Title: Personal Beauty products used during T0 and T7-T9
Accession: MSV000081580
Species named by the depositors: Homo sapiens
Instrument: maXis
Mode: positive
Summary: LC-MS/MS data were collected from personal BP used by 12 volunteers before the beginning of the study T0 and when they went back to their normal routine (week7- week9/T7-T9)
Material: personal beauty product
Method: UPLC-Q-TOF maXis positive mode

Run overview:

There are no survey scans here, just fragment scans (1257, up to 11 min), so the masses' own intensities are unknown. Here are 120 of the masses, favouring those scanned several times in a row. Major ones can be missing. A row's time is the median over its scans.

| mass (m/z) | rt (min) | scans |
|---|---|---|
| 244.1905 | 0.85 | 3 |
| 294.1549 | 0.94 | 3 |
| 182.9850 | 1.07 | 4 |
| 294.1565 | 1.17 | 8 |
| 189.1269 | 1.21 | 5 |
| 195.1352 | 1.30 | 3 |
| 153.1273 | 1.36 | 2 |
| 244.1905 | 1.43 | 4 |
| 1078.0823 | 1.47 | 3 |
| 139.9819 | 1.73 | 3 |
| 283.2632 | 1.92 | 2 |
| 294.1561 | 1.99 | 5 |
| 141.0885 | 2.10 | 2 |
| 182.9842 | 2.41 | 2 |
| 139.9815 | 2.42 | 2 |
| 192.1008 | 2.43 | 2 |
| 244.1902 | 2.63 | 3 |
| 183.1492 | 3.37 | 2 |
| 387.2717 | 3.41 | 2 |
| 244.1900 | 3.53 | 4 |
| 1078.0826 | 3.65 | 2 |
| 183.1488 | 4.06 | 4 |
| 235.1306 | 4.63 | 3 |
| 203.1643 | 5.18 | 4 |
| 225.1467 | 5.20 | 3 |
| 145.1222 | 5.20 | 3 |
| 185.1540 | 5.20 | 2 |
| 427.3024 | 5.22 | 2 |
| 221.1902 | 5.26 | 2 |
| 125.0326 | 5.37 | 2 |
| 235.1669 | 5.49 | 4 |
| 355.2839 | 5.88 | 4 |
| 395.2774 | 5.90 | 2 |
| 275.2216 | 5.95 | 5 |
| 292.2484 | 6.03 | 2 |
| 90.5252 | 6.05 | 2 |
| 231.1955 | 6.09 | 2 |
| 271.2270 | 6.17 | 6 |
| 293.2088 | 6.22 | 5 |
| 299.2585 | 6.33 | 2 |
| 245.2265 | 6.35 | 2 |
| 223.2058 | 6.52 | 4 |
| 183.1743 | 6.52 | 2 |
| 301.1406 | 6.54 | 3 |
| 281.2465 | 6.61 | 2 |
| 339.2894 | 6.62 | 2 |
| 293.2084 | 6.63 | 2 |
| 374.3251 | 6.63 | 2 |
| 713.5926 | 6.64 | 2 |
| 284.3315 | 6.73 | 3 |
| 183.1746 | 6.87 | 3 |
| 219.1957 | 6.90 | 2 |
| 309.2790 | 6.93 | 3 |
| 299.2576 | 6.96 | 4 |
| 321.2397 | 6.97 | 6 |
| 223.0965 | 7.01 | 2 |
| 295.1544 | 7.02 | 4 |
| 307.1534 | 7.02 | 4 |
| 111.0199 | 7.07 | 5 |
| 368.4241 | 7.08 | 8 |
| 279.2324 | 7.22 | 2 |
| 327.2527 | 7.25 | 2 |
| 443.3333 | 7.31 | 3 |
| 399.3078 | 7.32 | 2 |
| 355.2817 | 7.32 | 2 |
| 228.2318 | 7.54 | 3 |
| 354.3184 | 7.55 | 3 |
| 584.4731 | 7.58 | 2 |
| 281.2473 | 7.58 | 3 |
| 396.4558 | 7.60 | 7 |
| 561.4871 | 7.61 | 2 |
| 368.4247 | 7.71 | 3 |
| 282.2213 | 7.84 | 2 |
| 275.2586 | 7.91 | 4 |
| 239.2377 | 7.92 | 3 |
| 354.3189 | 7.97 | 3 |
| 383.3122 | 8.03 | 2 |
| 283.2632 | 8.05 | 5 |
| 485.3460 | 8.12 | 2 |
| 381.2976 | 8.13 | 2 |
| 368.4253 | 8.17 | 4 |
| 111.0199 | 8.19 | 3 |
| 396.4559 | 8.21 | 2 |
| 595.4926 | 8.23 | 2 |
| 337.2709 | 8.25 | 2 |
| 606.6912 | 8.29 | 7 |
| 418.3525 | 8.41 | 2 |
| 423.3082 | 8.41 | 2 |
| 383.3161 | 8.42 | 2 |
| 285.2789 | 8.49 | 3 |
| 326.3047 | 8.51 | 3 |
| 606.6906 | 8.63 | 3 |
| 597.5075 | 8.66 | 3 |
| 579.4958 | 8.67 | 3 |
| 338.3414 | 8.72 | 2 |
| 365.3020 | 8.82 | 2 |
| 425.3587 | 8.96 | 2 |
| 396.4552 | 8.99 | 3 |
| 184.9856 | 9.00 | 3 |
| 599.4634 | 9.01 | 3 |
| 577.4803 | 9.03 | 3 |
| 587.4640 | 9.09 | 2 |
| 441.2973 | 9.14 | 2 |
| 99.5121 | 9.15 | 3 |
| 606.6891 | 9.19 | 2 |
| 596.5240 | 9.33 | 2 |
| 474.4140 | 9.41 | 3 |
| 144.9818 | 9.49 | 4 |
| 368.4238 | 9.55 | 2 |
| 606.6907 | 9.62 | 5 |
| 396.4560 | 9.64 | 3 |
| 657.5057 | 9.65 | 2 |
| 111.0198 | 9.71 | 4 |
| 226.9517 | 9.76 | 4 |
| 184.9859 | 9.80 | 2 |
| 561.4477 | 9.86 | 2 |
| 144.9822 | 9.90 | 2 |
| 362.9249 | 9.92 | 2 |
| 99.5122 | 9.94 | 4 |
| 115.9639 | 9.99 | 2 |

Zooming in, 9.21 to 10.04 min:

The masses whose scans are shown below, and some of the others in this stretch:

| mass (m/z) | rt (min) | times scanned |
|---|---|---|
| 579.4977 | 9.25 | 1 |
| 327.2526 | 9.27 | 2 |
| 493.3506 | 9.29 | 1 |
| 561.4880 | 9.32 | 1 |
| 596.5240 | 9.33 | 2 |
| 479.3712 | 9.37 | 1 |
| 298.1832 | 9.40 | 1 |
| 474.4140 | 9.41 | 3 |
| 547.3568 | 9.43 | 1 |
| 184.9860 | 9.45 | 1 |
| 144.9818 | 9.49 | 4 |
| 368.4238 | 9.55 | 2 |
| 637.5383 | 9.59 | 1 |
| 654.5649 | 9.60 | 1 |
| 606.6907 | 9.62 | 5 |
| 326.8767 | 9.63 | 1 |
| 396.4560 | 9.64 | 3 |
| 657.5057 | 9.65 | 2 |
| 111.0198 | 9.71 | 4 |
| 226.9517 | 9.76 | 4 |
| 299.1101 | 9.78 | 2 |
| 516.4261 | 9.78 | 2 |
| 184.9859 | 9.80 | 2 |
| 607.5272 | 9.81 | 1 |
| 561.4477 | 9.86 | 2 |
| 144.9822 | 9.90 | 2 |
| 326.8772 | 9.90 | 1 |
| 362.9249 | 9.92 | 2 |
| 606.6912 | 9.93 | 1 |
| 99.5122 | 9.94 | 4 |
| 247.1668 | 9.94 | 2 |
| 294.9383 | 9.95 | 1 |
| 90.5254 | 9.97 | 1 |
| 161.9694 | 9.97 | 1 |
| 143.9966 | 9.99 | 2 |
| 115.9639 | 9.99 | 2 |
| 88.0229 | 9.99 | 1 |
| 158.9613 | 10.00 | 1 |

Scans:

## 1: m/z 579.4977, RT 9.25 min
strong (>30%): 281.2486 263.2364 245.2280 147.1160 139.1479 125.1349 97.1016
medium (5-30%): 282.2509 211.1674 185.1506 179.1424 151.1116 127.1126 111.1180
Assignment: Likely formula C36H66O5 ([M+H]+, ion C36H67O5+).
Chance of each structure for C36H66O5 [M+H]+: CCCCCCC(O)CC=CCCCCCCCC(=O)OC(CC=CCCCCCCCC(=O)O)CCCCCC 0.22; CCCCCC=CCC(CCCCCCCCC(=O)O)OC(CC=CCCCCC)CCCCCCCCC(=O)O 0.05; 10-[(Z)-10-hydroxyoctadec-12-enoyl]oxyoctadec-12-enoic acid, CCCCCC=CCC(O)CCCCCCCCC(=O)OC(CC=CCCCCC)CCCCCCCCC(=O)O 0.05; CCCCCCC(CC=CCCCCCCCC(=O)O)OC(CC=CCCCCCCCC(=O)O)CCCCCC 0.04; none of these 0.64
Assigned peaks: 97.1016 C7H13+; 111.1180 C8H15+; 127.1126 C8H15O+; 139.1479 C10H19+; 147.1160 C11H15+; 151.1116 C10H15O+; 179.1424 C12H19O+; 211.1674 C13H23O2+; 245.2280 C18H29+; 263.2364 C18H31O+; 281.2486 C18H33O2+

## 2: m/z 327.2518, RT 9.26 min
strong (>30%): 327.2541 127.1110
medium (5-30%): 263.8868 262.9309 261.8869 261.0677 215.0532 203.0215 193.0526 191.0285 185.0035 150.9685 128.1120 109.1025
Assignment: Tentative composition C19H35O4+. May be an in-source fragment.

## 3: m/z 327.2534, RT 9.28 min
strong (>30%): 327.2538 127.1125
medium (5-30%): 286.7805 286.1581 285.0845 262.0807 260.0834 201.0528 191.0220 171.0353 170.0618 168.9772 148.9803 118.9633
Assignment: Tentative composition C19H35O4+. May be an in-source fragment.

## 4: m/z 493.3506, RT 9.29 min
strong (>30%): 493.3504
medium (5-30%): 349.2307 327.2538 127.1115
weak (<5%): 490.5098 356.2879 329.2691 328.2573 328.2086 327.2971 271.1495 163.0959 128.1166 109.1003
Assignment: Tentative composition C27H50NaO6+.
Assigned peaks: 109.1003 C8H13+; 127.1115 C8H15O+; 163.0959 C7H15O4+; 327.2538 C19H35O4+ (C8H15NaO2 lost); 329.2691 C19H37O4+ (C8H13NaO2 lost); 493.3504 C27H50NaO6+ precursor

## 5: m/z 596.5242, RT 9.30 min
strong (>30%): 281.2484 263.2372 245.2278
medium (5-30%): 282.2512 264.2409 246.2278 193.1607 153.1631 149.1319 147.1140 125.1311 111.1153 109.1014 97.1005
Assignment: Tentative composition C36H70NO5+.
Assigned peaks: 97.1005 C7H13+; 109.1014 C8H13+; 111.1153 C8H15+; 125.1311 C9H17+; 149.1319 C11H17+; 153.1631 C11H21+; 245.2278 C18H29+; 263.2372 C18H31O+; 281.2484 C18H33O2+

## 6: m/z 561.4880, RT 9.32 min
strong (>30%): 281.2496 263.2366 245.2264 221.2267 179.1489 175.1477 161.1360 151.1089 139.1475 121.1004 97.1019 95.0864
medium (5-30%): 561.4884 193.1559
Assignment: Tentative composition C36H65O4+.
Assigned peaks: 95.0864 C7H11+; 97.1019 C7H13+; 121.1004 C9H13+; 139.1475 C10H19+; 175.1477 C13H19+; 221.2267 C16H29+; 245.2264 C18H29+; 263.2366 C18H31O+; 281.2496 C18H33O2+; 561.4884 C36H65O4+ precursor

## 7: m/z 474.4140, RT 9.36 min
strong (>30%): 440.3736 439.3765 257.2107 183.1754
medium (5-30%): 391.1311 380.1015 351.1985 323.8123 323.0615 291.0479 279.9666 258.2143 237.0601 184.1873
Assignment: Tentative composition C27H56NO5+. Much of the strong signal is not assigned to this ion.

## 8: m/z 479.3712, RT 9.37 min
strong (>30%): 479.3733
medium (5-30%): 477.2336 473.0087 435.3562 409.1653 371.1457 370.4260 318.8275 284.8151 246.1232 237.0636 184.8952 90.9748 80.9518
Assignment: Tentative composition C27H52NaO5+. This ion alone may not settle the call. Much of the strong signal is not assigned to this ion.

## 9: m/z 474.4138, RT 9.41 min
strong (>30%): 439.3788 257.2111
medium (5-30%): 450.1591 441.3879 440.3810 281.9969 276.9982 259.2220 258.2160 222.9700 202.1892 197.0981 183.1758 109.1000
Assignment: Fragments are those of a diacylglycerol. Mass fits DG 12:0_12:0, C27H52O5, as [M+NH4]+.
Assigned peaks: 109.1000 C8H13+; 183.1758 C12H23O+; 257.2111 C15H29O3+; 439.3788 C27H51O4+ (H2O + NH3 lost)

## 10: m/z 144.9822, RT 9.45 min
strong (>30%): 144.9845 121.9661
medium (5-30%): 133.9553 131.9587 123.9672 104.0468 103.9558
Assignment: Reads as inorganic or metal-containing ion.

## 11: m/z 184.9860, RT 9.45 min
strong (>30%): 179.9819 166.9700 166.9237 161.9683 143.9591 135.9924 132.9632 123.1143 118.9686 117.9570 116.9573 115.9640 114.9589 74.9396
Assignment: Reads as inorganic or metal-containing ion. This scan alone may not settle the call.

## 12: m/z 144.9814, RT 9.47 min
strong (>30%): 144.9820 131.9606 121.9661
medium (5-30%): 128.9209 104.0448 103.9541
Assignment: Reads as inorganic or metal-containing ion.

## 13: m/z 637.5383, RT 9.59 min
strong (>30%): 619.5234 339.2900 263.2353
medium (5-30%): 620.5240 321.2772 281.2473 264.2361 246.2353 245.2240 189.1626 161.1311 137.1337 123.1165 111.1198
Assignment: Tentative composition C39H73O6+.
Assigned peaks: 123.1165 C9H15+; 137.1337 C10H17+; 161.1311 C12H17+; 189.1626 C14H21+; 245.2240 C18H29+; 263.2353 C18H31O+; 281.2473 C18H33O2+; 321.2772 C21H37O2+; 339.2900 C21H39O3+

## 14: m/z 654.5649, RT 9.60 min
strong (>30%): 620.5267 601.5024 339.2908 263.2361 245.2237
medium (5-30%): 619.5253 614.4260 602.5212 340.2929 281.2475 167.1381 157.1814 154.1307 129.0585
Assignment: Tentative composition C39H76NO6+.

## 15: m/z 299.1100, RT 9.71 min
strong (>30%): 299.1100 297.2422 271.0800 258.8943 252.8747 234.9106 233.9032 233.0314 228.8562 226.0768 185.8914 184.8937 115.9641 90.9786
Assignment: Tentative composition C12H20NaO7+. This ion alone may not settle the call. Much of the strong signal is not assigned to this ion.

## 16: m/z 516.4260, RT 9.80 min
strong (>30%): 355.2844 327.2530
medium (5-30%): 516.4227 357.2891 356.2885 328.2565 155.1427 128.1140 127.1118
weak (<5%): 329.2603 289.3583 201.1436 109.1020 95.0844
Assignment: Likely formula C29H54O6 ([M+NH4]+, ion C29H58NO6+).
Assigned peaks: 95.0844 C7H11+; 109.1020 C8H13+; 127.1118 C8H15O+; 155.1427 C10H19O+; 327.2530 C19H35O4+ (C10H23NO2 lost); 355.2844 C21H39O4+ (C8H19NO2 lost); 516.4227 C29H58NO6+ precursor

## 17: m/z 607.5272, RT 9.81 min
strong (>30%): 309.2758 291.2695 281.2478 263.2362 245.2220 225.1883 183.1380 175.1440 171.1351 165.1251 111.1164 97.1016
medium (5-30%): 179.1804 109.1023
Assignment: Tentative composition C38H71O5+.
Chance of each structure for C38H70O5 [M+H]+: 12-(14-hydroxyicos-11-enoyloxy)octadec-9-enoic acid, CCCCCCC(O)CC=CCCCCCCCCCC(=O)OC(CC=CCCCCCCCC(=O)O)CCCCCC 0.18; none of these 0.82
Assigned peaks: 97.1016 C7H13+; 109.1023 C8H13+; 111.1164 C8H15+; 179.1804 C13H23+; 183.1380 C11H19O2+; 263.2362 C18H31O+; 281.2478 C18H33O2+; 291.2695 C20H35O+; 309.2758 C20H37O2+

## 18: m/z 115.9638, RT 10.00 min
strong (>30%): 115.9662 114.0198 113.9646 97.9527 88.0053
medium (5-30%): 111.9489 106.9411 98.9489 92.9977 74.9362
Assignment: Precursor loses H2O to 97.9527. Formula: undetermined. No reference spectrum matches.

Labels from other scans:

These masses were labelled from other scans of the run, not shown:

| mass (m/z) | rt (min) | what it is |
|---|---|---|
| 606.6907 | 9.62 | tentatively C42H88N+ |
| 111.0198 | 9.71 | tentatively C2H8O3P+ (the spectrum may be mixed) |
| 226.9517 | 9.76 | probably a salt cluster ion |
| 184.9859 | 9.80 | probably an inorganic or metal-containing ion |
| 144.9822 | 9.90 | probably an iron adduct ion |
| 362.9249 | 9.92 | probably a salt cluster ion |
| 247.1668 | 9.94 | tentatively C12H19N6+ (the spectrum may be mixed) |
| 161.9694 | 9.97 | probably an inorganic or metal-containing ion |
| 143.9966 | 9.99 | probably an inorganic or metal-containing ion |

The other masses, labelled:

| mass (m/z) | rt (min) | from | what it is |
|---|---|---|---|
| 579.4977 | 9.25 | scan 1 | probably C36H66O5 [M+H]+ |
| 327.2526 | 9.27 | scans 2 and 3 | tentatively C19H35O4+ |
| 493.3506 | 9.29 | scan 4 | tentatively C27H50NaO6+ |
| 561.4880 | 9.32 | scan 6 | tentatively C36H65O4+ |
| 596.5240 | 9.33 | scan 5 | tentatively C36H70NO5+ |
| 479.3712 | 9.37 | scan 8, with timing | probably [M+Na]+ of the molecule that gives 474.4140 (DG 12:0_12:0) |
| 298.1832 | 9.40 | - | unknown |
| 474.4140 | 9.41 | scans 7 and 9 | DG 12:0_12:0, C27H52O5 [M+NH4]+ |
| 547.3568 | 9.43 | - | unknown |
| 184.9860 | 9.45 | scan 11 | probably an inorganic or metal-containing ion |
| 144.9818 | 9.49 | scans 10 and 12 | probably an inorganic or metal-containing ion |
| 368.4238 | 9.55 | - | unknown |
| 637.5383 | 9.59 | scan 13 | tentatively C39H73O6+ |
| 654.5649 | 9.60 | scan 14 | tentatively C39H76NO6+ |
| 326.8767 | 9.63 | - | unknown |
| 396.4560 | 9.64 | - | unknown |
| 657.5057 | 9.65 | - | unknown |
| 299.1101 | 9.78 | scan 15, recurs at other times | tentatively C12H20NaO7+ (the spectrum may be mixed) (perhaps background, or a peak's tail) |
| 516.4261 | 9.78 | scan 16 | probably C29H54O6 [M+NH4]+ |
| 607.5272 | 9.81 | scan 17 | tentatively C38H71O5+ |
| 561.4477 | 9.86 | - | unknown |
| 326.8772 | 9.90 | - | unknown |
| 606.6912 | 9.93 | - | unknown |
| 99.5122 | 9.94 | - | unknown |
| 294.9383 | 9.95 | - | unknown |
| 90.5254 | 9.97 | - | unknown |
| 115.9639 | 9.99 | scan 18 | unknown |
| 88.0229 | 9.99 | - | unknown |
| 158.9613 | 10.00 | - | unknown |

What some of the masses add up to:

- At 9.41 min, 2 masses probably come from one molecule, DG 12:0_12:0 (C27H52O5): 474.4140 [M+NH4]+ and 479.3712 [M+Na]+.